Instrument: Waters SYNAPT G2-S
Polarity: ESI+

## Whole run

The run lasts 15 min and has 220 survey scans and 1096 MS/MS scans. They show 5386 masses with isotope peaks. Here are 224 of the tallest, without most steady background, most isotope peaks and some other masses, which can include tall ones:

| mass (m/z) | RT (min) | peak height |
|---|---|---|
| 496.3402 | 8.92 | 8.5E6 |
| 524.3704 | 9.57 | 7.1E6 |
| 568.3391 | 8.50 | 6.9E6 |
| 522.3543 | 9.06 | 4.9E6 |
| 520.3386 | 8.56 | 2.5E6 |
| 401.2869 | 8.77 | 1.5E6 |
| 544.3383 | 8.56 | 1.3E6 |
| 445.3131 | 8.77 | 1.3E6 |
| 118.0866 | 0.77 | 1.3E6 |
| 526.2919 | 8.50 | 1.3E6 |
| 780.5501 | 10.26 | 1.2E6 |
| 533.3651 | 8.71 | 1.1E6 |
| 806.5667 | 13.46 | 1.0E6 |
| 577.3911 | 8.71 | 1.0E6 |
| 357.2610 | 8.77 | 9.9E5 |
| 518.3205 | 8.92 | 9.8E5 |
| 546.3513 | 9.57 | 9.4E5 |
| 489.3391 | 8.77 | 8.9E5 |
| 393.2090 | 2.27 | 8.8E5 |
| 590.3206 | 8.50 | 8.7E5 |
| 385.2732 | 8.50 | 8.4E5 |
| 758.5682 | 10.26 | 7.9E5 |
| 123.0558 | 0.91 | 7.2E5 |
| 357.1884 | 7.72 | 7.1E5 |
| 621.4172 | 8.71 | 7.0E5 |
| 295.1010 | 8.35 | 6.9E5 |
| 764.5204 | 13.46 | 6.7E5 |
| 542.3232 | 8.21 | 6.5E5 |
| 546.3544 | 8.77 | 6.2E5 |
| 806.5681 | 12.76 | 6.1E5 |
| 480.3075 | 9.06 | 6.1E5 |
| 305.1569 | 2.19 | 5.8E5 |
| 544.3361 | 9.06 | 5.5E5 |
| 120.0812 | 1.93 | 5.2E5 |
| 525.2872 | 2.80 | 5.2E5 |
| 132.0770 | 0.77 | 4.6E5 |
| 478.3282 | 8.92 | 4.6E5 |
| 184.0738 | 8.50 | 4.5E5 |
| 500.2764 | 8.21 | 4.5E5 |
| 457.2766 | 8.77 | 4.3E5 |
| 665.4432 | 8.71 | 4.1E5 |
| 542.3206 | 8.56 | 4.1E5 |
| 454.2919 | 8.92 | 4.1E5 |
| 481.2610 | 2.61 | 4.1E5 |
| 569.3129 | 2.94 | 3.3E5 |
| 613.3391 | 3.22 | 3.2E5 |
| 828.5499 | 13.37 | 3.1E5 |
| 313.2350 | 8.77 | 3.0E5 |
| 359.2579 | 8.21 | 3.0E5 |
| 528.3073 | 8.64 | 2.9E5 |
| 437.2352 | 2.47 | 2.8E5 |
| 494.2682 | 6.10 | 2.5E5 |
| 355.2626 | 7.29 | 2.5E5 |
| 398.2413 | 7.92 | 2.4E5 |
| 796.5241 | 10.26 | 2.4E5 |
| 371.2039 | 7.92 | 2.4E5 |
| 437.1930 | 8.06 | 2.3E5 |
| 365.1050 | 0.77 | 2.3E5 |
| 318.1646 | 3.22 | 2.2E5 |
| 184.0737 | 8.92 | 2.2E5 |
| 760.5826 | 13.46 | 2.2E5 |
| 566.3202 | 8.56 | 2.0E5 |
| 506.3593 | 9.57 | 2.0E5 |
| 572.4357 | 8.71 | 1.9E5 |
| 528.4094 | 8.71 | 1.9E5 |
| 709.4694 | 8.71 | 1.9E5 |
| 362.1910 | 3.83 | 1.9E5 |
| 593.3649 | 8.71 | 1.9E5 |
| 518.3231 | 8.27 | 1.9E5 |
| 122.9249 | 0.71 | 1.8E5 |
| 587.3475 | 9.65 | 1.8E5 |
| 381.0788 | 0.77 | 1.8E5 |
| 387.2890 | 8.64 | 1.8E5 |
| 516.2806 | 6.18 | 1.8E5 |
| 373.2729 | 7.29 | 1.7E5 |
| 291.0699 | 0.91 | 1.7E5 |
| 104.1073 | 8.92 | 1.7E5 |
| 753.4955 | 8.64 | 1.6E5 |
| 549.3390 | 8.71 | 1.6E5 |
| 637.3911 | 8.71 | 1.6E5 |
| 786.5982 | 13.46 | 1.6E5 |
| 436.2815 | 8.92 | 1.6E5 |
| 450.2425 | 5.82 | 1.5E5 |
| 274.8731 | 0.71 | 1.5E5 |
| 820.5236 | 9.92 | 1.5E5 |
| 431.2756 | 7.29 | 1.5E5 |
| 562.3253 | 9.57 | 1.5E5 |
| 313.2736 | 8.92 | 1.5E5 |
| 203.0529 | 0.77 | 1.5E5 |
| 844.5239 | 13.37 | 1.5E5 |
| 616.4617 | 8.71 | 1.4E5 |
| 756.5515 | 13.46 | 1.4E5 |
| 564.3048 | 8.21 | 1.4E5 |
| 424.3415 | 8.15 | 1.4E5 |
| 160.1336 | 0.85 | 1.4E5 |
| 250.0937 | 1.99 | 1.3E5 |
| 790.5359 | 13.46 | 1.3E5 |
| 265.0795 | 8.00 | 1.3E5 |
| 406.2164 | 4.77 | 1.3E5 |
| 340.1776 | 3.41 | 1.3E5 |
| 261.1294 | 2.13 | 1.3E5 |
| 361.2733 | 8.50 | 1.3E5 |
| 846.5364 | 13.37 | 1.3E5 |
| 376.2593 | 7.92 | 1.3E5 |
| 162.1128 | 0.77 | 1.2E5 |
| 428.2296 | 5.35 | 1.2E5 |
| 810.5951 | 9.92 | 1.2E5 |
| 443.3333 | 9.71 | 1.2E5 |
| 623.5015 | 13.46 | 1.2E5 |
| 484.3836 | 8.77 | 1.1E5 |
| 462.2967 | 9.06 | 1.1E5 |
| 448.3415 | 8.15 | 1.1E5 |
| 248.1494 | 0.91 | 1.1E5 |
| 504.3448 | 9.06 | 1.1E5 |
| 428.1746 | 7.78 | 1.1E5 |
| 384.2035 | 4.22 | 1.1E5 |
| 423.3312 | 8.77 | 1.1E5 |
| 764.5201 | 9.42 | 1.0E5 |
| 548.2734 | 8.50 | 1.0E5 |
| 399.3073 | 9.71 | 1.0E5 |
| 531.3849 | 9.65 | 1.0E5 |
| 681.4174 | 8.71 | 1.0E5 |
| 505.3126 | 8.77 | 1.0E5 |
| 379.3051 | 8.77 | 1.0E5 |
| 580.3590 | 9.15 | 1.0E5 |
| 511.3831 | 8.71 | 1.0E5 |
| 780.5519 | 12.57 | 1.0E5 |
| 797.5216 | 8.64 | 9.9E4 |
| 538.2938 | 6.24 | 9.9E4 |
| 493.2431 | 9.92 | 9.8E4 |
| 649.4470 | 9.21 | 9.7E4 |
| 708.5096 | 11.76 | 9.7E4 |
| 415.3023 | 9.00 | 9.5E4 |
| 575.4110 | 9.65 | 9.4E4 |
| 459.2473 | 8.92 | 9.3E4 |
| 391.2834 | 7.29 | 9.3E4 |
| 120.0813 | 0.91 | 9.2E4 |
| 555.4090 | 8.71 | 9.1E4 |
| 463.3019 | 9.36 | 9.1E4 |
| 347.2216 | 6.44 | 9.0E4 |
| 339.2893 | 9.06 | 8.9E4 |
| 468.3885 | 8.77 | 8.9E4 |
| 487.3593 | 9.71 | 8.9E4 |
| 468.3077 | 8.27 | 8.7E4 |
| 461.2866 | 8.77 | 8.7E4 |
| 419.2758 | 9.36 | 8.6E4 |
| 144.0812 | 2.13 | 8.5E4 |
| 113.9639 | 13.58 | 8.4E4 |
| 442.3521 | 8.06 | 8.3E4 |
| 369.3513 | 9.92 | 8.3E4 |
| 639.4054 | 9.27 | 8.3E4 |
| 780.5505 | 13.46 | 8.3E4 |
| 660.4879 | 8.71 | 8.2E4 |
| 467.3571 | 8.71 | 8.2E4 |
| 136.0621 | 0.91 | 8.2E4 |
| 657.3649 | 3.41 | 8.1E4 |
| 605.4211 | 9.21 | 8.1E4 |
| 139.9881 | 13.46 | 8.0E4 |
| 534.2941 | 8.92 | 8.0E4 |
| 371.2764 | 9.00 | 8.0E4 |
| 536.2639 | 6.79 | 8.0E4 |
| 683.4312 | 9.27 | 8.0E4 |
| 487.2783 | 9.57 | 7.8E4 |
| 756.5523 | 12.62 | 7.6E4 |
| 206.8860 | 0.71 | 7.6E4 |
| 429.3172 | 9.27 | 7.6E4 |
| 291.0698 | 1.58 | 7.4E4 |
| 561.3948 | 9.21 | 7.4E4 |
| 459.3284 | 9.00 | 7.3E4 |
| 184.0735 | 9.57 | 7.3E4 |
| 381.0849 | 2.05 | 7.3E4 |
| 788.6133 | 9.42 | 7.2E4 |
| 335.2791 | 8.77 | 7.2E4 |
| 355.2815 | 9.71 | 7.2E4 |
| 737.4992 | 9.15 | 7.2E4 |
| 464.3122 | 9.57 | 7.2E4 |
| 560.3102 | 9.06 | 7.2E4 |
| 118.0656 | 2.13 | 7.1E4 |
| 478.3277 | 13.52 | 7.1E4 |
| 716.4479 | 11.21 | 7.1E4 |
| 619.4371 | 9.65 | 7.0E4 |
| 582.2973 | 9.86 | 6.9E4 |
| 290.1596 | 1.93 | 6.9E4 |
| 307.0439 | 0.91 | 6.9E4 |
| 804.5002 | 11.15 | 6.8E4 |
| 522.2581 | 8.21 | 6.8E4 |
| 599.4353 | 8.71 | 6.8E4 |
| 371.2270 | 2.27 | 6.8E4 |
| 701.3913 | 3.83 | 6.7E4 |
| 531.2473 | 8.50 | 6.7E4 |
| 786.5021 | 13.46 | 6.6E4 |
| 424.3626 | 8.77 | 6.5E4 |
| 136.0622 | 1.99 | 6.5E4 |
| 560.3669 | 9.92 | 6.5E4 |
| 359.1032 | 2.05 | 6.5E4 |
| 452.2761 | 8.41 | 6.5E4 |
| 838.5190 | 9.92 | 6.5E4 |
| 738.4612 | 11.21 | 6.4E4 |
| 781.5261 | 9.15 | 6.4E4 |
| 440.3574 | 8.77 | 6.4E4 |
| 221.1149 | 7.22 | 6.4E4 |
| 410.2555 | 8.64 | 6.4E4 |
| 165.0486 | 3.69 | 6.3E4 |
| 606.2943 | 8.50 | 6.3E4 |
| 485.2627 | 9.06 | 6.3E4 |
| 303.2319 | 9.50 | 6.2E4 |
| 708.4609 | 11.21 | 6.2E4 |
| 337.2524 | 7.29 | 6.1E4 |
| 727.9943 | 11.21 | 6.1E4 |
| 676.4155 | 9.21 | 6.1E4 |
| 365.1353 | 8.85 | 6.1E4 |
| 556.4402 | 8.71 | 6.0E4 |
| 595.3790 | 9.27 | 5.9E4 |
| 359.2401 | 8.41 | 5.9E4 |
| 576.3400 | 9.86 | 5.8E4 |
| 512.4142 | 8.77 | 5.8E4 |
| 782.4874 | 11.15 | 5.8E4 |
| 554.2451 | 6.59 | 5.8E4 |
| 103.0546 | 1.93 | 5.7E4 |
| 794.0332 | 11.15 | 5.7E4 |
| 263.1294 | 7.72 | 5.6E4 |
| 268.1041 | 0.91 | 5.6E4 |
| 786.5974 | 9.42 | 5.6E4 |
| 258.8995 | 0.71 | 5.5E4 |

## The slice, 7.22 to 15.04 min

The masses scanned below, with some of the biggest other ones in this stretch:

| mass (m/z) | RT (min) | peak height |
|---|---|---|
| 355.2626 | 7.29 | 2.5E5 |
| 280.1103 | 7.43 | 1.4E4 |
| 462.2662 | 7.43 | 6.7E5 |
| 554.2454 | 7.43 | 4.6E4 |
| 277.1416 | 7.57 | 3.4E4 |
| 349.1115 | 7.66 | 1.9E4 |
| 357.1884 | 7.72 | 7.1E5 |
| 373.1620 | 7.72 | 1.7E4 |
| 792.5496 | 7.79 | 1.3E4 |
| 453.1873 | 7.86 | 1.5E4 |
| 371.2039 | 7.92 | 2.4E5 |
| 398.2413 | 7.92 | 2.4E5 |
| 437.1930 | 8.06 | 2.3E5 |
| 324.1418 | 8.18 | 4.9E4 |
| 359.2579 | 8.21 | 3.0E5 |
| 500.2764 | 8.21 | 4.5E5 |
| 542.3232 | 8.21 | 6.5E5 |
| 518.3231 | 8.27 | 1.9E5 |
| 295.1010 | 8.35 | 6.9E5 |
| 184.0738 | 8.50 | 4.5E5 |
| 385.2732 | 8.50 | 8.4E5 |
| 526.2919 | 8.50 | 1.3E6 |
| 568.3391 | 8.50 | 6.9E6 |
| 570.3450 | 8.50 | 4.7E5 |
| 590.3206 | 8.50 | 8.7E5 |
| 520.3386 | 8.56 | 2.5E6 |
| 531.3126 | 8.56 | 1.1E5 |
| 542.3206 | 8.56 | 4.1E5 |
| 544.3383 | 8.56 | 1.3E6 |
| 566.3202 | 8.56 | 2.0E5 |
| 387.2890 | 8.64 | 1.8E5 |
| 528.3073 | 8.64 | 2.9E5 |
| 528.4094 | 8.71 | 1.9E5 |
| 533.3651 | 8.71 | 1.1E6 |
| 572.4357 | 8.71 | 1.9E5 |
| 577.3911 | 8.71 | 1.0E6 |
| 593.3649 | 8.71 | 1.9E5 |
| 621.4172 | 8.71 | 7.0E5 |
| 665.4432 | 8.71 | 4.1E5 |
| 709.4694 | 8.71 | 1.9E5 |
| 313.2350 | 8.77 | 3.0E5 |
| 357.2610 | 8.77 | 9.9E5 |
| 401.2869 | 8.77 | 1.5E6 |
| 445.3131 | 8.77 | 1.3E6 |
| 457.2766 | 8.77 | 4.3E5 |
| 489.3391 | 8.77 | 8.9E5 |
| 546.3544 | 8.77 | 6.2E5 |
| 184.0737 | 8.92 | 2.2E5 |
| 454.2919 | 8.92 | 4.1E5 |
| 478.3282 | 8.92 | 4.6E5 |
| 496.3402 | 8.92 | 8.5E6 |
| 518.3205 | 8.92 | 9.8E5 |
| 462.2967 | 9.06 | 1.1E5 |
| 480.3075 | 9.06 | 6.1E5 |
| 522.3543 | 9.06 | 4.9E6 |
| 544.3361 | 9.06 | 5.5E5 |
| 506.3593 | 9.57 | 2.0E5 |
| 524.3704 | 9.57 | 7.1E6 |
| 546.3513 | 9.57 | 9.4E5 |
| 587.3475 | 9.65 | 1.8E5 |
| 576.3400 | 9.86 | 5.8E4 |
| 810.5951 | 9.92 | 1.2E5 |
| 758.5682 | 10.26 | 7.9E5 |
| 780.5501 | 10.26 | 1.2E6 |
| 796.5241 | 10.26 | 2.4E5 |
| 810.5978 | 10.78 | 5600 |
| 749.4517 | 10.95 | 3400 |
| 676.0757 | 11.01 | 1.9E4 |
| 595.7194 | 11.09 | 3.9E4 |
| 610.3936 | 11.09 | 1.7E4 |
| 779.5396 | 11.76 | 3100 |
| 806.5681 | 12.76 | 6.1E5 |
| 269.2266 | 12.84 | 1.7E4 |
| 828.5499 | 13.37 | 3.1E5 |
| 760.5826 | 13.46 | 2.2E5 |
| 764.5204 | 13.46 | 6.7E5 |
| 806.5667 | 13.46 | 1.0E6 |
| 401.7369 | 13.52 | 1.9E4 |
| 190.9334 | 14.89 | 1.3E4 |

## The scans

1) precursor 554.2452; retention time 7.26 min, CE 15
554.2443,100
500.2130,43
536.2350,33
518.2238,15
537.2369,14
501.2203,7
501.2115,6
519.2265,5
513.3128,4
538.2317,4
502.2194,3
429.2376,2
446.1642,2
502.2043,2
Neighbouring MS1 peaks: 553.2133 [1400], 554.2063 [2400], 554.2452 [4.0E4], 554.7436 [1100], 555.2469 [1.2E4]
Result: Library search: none. Formula candidates: C23H40NO14+, score 0.57. If right, neutral C23H39NO14, [M+H]+. If C23H40NO14+: assigned product ions: 536.2350 C23H38NO13+, 518.2238 C23H36NO12+, 501.2203 C20H37O14+, 500.2130 C23H34NO11+.

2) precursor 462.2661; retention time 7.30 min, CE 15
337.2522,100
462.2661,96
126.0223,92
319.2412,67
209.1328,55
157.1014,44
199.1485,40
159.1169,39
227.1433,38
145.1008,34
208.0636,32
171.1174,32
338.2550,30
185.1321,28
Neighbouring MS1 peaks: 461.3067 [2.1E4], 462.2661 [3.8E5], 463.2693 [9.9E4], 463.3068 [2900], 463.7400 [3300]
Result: Best ion formula, uncertain: C26H40NO4S+.
Fragment ions:
462.2661 C26H40NO4S+ precursor
337.2522 C24H33O+ loss of C2H7NO3S
227.1433 C16H19O+
209.1328 C16H17+
208.0636 C7H14NO4S+
199.1485 C15H19+
185.1321 C14H17+
171.1174 C13H15+
159.1169 C12H15+
157.1014 C12H13+
145.1008 C11H13+
126.0223 C2H8NO3S+

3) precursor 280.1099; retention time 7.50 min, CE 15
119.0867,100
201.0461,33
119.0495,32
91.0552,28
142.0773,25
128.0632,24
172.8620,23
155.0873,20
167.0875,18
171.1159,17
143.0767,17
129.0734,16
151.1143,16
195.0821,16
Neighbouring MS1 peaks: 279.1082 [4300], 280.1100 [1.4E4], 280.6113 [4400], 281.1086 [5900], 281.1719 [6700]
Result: Reads as multiply charged ion. This ion alone may not settle the call.

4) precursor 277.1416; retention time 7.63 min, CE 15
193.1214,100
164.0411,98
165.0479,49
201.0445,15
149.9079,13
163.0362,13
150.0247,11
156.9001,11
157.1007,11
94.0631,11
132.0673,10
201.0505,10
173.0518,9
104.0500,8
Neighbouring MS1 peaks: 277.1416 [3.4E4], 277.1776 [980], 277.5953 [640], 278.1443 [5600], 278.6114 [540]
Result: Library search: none. No formula scored well.

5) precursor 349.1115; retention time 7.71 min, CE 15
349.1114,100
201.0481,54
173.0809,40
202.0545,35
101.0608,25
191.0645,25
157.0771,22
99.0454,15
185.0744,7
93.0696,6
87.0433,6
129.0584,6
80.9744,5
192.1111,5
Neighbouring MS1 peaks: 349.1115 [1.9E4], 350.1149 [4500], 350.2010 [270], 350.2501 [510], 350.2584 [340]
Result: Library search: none. No formula scored well. Precursor loses C6H8O6 to 173.0809.

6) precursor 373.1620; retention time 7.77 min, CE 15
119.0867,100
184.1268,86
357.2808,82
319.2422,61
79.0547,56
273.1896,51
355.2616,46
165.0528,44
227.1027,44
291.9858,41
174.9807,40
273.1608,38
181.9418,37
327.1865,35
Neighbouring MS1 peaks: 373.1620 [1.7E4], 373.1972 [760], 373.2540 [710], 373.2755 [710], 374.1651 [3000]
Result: Best ion formula, uncertain: C19H26NaO6+. Much of the strong signal is not assigned to this ion.

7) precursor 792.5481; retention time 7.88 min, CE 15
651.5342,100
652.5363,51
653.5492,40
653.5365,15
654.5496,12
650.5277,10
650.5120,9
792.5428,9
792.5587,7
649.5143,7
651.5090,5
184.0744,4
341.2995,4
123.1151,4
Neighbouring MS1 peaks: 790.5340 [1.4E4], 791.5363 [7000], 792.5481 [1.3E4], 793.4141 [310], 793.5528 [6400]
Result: Ion formula C45H79NO8P+; adduct and structure open.

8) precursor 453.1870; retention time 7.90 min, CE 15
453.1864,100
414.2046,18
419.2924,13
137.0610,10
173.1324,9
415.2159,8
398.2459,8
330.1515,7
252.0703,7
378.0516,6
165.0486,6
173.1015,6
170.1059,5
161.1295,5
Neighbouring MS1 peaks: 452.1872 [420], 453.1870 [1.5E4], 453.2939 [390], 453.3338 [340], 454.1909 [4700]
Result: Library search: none. No formula scored well.

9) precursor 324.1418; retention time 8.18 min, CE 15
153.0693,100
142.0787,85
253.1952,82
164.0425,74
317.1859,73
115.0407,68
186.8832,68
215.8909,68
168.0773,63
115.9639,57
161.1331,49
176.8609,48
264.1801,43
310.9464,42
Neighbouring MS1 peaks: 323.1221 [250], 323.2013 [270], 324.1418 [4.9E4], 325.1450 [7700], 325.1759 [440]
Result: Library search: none. No formula scored well.

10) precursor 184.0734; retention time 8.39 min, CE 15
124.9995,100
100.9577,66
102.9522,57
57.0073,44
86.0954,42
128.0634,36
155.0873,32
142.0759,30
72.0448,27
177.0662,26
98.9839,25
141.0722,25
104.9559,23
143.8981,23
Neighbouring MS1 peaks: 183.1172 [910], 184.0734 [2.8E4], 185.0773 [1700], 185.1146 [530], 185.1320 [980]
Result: Best ion formula, uncertain: C5H15NO4P+. This scan alone may not settle the call. Much of the strong signal is not assigned to this ion.

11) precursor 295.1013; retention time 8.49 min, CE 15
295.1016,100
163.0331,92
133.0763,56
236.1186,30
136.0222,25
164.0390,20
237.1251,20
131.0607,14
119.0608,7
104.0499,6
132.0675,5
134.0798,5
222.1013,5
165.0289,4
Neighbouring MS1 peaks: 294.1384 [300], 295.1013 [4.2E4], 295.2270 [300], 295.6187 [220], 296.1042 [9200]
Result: Best ion formula, uncertain: C16H15N4S+.
Fragment ions:
295.1016 C16H15N4S+ precursor
236.1186 C15H14N3+ loss of CHNS
163.0331 C8H7N2S+ loss of C8H8N2
136.0222 C7H6NS+ loss of C9H9N3
133.0763 C8H9N2+ loss of C8H6N2S
131.0607 C8H7N2+ loss of C8H8N2S
119.0608 C7H7N2+ loss of C9H8N2S
104.0499 C7H6N+ loss of C9H9N3S

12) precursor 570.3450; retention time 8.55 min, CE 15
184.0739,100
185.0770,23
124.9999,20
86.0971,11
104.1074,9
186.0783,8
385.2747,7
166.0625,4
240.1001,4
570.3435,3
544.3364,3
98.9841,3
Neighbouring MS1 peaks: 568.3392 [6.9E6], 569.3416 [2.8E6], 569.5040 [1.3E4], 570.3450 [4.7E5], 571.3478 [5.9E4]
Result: Tentatively the lipid LPC 22:6 (C30H50NO7P, [M+H]+). The selected precursor is its M+2 isotope peak.

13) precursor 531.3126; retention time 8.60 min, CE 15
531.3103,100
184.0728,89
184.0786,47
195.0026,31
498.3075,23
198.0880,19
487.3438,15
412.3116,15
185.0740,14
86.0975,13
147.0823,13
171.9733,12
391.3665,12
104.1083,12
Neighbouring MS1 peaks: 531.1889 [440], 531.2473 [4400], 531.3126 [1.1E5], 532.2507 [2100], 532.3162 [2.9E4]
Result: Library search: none. Formula candidates: C25H48N4O4PS+, score 0.30.

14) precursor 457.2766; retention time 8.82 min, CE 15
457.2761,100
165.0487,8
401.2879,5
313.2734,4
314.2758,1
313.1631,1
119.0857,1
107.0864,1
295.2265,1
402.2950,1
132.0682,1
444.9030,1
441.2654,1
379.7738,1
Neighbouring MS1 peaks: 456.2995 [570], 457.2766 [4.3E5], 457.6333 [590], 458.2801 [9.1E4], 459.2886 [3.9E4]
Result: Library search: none. No formula scored well. Precursor loses C6H10O5 to 295.2265.

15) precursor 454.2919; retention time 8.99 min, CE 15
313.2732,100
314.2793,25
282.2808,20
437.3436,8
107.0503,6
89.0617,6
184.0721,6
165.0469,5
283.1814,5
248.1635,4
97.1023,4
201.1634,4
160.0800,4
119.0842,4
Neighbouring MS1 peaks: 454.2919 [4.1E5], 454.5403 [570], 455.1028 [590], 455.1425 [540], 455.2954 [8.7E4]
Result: Ion formula C21H45NO7P+; adduct and structure open. This scan alone may not settle the call.

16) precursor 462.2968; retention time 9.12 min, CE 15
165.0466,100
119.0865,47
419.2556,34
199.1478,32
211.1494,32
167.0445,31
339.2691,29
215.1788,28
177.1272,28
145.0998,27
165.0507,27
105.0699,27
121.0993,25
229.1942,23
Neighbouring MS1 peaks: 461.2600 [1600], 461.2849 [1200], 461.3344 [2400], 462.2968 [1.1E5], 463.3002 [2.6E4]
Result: Best ion formula, uncertain: C23H45NO6P+. This ion alone may not settle the call.

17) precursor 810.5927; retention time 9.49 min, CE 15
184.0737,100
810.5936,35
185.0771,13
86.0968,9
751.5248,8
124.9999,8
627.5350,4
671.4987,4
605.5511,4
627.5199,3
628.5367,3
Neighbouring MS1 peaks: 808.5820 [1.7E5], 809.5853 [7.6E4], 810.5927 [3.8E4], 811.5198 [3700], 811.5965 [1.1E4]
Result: Ion formula C44H86NNaO8P+; adduct and structure open. This scan alone may not settle the call.
Fragment ions:
810.5936 C44H86NNaO8P+ precursor
751.5248 C41H77NaO8P+ loss of C3H9N
671.4987 C36H73NaO7P+ loss of C8H13NO
86.0968 C5H12N+

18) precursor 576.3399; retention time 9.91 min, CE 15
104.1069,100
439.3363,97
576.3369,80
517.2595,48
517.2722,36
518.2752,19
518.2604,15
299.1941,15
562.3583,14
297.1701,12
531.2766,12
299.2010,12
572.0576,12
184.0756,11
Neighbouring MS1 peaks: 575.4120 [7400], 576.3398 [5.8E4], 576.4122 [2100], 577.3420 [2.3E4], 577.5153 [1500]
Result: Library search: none. No formula scored well.

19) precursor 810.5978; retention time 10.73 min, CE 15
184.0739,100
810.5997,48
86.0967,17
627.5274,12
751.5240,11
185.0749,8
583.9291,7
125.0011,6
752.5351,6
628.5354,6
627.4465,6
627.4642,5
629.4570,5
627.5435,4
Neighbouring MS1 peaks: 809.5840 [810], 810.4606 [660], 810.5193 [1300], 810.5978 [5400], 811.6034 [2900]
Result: Best ion formula, uncertain: C44H86NNaO8P+. Likely class: Glycerophospholipids. This ion alone may not settle the call.
Fragment ions:
810.5997 C44H86NNaO8P+ precursor
751.5240 C41H77NaO8P+ loss of C3H9N
629.4570 C35H66O7P+ loss of C9H20NNaO
86.0967 C5H12N+

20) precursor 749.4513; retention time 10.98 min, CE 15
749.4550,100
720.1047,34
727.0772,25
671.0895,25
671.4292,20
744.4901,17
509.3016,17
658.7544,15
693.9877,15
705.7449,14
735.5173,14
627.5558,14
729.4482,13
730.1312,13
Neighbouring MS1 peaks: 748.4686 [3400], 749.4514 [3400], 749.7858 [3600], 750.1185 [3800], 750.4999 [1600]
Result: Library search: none. No formula scored well. Precursor loses HF to 729.4482. The spectrum may be mixed.

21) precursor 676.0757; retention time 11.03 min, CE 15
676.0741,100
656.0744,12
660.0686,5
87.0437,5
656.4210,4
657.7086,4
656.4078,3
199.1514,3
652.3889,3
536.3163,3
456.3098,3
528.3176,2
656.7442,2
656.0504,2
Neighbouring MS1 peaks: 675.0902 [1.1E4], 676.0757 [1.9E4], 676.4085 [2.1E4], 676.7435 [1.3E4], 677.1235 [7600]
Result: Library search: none. No formula scored well. Precursor loses HF to 656.0744. The spectrum may be mixed.

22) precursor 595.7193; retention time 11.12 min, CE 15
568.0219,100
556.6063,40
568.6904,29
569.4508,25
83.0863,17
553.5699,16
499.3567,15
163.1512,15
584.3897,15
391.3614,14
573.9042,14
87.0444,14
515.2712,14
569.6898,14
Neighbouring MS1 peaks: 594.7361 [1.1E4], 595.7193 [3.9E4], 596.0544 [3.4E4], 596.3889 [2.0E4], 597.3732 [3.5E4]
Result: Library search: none. No formula scored well. The spectrum may be mixed.

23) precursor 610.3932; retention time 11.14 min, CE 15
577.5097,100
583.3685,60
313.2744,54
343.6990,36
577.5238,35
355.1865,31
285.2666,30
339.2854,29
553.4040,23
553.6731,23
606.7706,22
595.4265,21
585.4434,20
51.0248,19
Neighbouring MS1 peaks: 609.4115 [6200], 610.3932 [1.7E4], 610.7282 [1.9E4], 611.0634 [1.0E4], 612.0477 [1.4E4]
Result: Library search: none. No formula scored well. The spectrum may be mixed.

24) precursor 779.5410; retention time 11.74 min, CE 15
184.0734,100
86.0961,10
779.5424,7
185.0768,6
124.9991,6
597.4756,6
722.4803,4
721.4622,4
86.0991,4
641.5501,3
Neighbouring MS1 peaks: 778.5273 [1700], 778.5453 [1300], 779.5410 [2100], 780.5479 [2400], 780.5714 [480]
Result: Likely the lipid PC 36:6 (C44H76NO8P, [M+H]+). The selected precursor is its M+1 isotope peak. The spectrum may be mixed.

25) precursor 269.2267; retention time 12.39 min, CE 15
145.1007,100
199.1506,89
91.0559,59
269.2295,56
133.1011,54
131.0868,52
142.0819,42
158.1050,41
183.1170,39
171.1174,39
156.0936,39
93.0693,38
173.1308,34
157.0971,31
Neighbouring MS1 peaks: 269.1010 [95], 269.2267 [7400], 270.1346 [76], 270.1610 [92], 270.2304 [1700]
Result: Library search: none. No formula scored well.

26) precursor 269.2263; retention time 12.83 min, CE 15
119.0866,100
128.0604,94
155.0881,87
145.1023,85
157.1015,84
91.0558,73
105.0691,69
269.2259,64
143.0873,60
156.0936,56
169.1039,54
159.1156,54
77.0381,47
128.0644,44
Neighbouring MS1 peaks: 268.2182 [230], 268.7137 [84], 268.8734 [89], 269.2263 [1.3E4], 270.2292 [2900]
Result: Best ion formula, uncertain: C20H29+.

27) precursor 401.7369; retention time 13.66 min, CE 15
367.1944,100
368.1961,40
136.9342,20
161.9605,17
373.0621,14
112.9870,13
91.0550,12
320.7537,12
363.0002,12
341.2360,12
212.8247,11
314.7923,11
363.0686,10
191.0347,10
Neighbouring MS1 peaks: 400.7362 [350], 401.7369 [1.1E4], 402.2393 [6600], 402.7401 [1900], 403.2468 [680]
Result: Reads as multiply charged ion. This ion alone may not settle the call.

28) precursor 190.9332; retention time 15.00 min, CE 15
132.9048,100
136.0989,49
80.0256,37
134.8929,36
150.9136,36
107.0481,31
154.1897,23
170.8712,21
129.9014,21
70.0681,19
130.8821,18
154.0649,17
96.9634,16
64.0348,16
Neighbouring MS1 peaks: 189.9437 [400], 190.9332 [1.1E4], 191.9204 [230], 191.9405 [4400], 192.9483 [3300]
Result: Reads as inorganic or metal-containing ion. This scan alone may not settle the call.

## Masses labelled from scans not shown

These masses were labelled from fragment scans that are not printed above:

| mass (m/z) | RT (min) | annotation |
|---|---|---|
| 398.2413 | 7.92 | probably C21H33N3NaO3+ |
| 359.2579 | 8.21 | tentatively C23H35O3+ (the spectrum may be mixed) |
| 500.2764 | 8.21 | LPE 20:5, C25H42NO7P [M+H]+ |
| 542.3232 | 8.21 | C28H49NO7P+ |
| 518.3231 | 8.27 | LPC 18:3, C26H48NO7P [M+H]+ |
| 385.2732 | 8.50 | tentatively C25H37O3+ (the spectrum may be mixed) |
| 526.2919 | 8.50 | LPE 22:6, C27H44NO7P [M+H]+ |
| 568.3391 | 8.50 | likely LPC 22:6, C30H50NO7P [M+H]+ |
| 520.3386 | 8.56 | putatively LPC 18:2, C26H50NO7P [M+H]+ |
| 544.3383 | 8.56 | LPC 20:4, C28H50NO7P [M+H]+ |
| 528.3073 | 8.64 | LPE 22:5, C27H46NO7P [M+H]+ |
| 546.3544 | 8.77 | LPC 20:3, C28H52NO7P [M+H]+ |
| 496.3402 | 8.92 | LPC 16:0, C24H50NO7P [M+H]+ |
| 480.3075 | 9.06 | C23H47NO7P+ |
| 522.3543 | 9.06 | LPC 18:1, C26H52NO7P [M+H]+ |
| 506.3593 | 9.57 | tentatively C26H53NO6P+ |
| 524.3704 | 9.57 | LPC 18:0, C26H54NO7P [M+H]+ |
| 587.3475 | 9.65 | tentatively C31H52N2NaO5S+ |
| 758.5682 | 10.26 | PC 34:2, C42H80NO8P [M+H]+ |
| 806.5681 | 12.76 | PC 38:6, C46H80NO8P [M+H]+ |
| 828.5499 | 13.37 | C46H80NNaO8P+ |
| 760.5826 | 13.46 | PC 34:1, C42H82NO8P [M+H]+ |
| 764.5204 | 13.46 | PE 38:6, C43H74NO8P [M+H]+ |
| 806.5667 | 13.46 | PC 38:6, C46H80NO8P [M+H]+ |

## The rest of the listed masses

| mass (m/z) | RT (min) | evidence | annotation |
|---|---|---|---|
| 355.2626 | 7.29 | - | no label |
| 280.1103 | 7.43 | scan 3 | probably a multiply charged ion |
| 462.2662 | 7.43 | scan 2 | tentatively C26H40NO4S+ |
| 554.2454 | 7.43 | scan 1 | no label |
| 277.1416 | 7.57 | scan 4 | no label |
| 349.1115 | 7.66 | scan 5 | no label |
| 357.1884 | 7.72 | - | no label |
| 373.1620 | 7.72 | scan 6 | tentatively C19H26NaO6+ (the spectrum may be mixed) |
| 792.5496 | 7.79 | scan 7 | probably C45H79NO8P+ |
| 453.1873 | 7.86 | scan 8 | no label |
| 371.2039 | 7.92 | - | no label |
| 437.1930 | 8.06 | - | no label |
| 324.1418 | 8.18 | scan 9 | no label |
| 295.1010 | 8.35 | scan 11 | tentatively C16H15N4S+ |
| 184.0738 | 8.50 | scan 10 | tentatively C5H15NO4P+ (the spectrum may be mixed) |
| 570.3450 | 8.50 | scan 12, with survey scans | probably an isotope peak of 568.3391 |
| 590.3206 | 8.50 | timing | probably [M+Na]+ of the molecule that gives 568.3391 (likely LPC 22:6) |
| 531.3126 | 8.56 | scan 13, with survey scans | probably an isotope peak of 528.3073 |
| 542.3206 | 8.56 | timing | probably [M+Na]+ of the molecule that gives 520.3386 (putatively LPC 18:2) |
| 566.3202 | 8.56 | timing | probably [M+Na]+ of the molecule that gives 544.3383 (LPC 20:4) |
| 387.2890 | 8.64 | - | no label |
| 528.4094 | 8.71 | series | probably a PEG-type polymer or detergent, in a series 44.026 Da apart in neutral mass |
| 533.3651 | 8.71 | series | probably a PEG-type polymer or detergent, in a series 44.026 Da apart in neutral mass |
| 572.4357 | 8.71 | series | probably a PEG-type polymer or detergent, in a series 44.026 Da apart in neutral mass |
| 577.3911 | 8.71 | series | probably a PEG-type polymer or detergent, in a series 44.026 Da apart in neutral mass |
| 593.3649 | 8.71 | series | probably a PEG-type polymer or detergent, in a series 44.026 Da apart in neutral mass |
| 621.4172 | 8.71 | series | probably a PEG-type polymer or detergent, in a series 44.026 Da apart in neutral mass |
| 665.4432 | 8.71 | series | probably a PEG-type polymer or detergent, in a series 44.026 Da apart in neutral mass |
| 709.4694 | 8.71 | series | probably a PEG-type polymer or detergent, in a series 44.026 Da apart in neutral mass |
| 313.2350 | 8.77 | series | probably a PEG-type polymer or detergent, in a series 44.026 Da apart in neutral mass |
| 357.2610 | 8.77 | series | probably a PEG-type polymer or detergent, in a series 44.026 Da apart in neutral mass |
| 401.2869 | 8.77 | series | probably a PEG-type polymer or detergent, in a series 44.026 Da apart in neutral mass |
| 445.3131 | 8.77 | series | probably a PEG-type polymer or detergent, in a series 44.026 Da apart in neutral mass |
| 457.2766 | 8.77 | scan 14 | no label |
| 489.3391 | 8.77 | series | probably a PEG-type polymer or detergent, in a series 44.026 Da apart in neutral mass |
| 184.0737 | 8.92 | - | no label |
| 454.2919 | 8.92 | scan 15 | probably C21H45NO7P+ |
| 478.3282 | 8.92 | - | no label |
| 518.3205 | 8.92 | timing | probably [M+Na]+ of the molecule that gives 496.3402 (LPC 16:0) |
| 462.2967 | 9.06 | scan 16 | tentatively C23H45NO6P+ |
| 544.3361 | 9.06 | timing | probably [M+Na]+ of the molecule that gives 522.3543 (LPC 18:1) |
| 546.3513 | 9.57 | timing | probably [M+Na]+ of the molecule that gives 524.3704 (LPC 18:0) |
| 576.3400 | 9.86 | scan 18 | no label |
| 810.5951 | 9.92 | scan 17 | probably C44H86NNaO8P+ |
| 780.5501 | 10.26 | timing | probably [M+Na]+ of the molecule that gives 758.5682 (PC 34:2) |
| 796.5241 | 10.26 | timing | probably [M+K]+ of the molecule that gives 758.5682 (PC 34:2) |
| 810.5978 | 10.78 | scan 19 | tentatively C44H86NNaO8P+ |
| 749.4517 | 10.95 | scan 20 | no label |
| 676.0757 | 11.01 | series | probably a PEG-type polymer or detergent, in a series 44.026 Da apart in neutral mass |
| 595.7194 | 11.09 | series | probably a PEG-type polymer or detergent, in a series 44.026 Da apart in neutral mass |
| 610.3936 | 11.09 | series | probably a PEG-type polymer or detergent, in a series 44.026 Da apart in neutral mass |
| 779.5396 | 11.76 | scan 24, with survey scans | probably an isotope peak of 778.5355 |
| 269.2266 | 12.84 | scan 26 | tentatively C20H29+ |
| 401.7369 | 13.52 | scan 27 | probably a multiply charged ion |
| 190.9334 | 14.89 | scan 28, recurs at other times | probably an inorganic or metal-containing ion (perhaps background, or a peak's tail) |

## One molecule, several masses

- At 8.50 min, 2 masses probably come from one molecule, likely LPC 22:6 (C30H50NO7P): 568.3391 [M+H]+ and 590.3206 [M+Na]+.
- At 8.56 min, 2 masses probably come from one molecule, putatively LPC 18:2 (C26H50NO7P): 520.3386 [M+H]+ and 542.3206 [M+Na]+.
- At 8.56 min, 2 masses probably come from one molecule, LPC 20:4 (C28H50NO7P): 544.3383 [M+H]+ and 566.3202 [M+Na]+.
- At 8.92 min, 2 masses probably come from one molecule, LPC 16:0 (C24H50NO7P): 496.3402 [M+H]+ and 518.3205 [M+Na]+.
- At 9.06 min, 2 masses probably come from one molecule, LPC 18:1 (C26H52NO7P): 522.3543 [M+H]+ and 544.3361 [M+Na]+.
- At 9.57 min, 2 masses probably come from one molecule, LPC 18:0 (C26H54NO7P): 524.3704 [M+H]+ and 546.3513 [M+Na]+.
- At 10.26 min, 3 masses probably come from one molecule, PC 34:2 (C42H80NO8P): 758.5682 [M+H]+, 780.5501 [M+Na]+ and 796.5241 [M+K]+.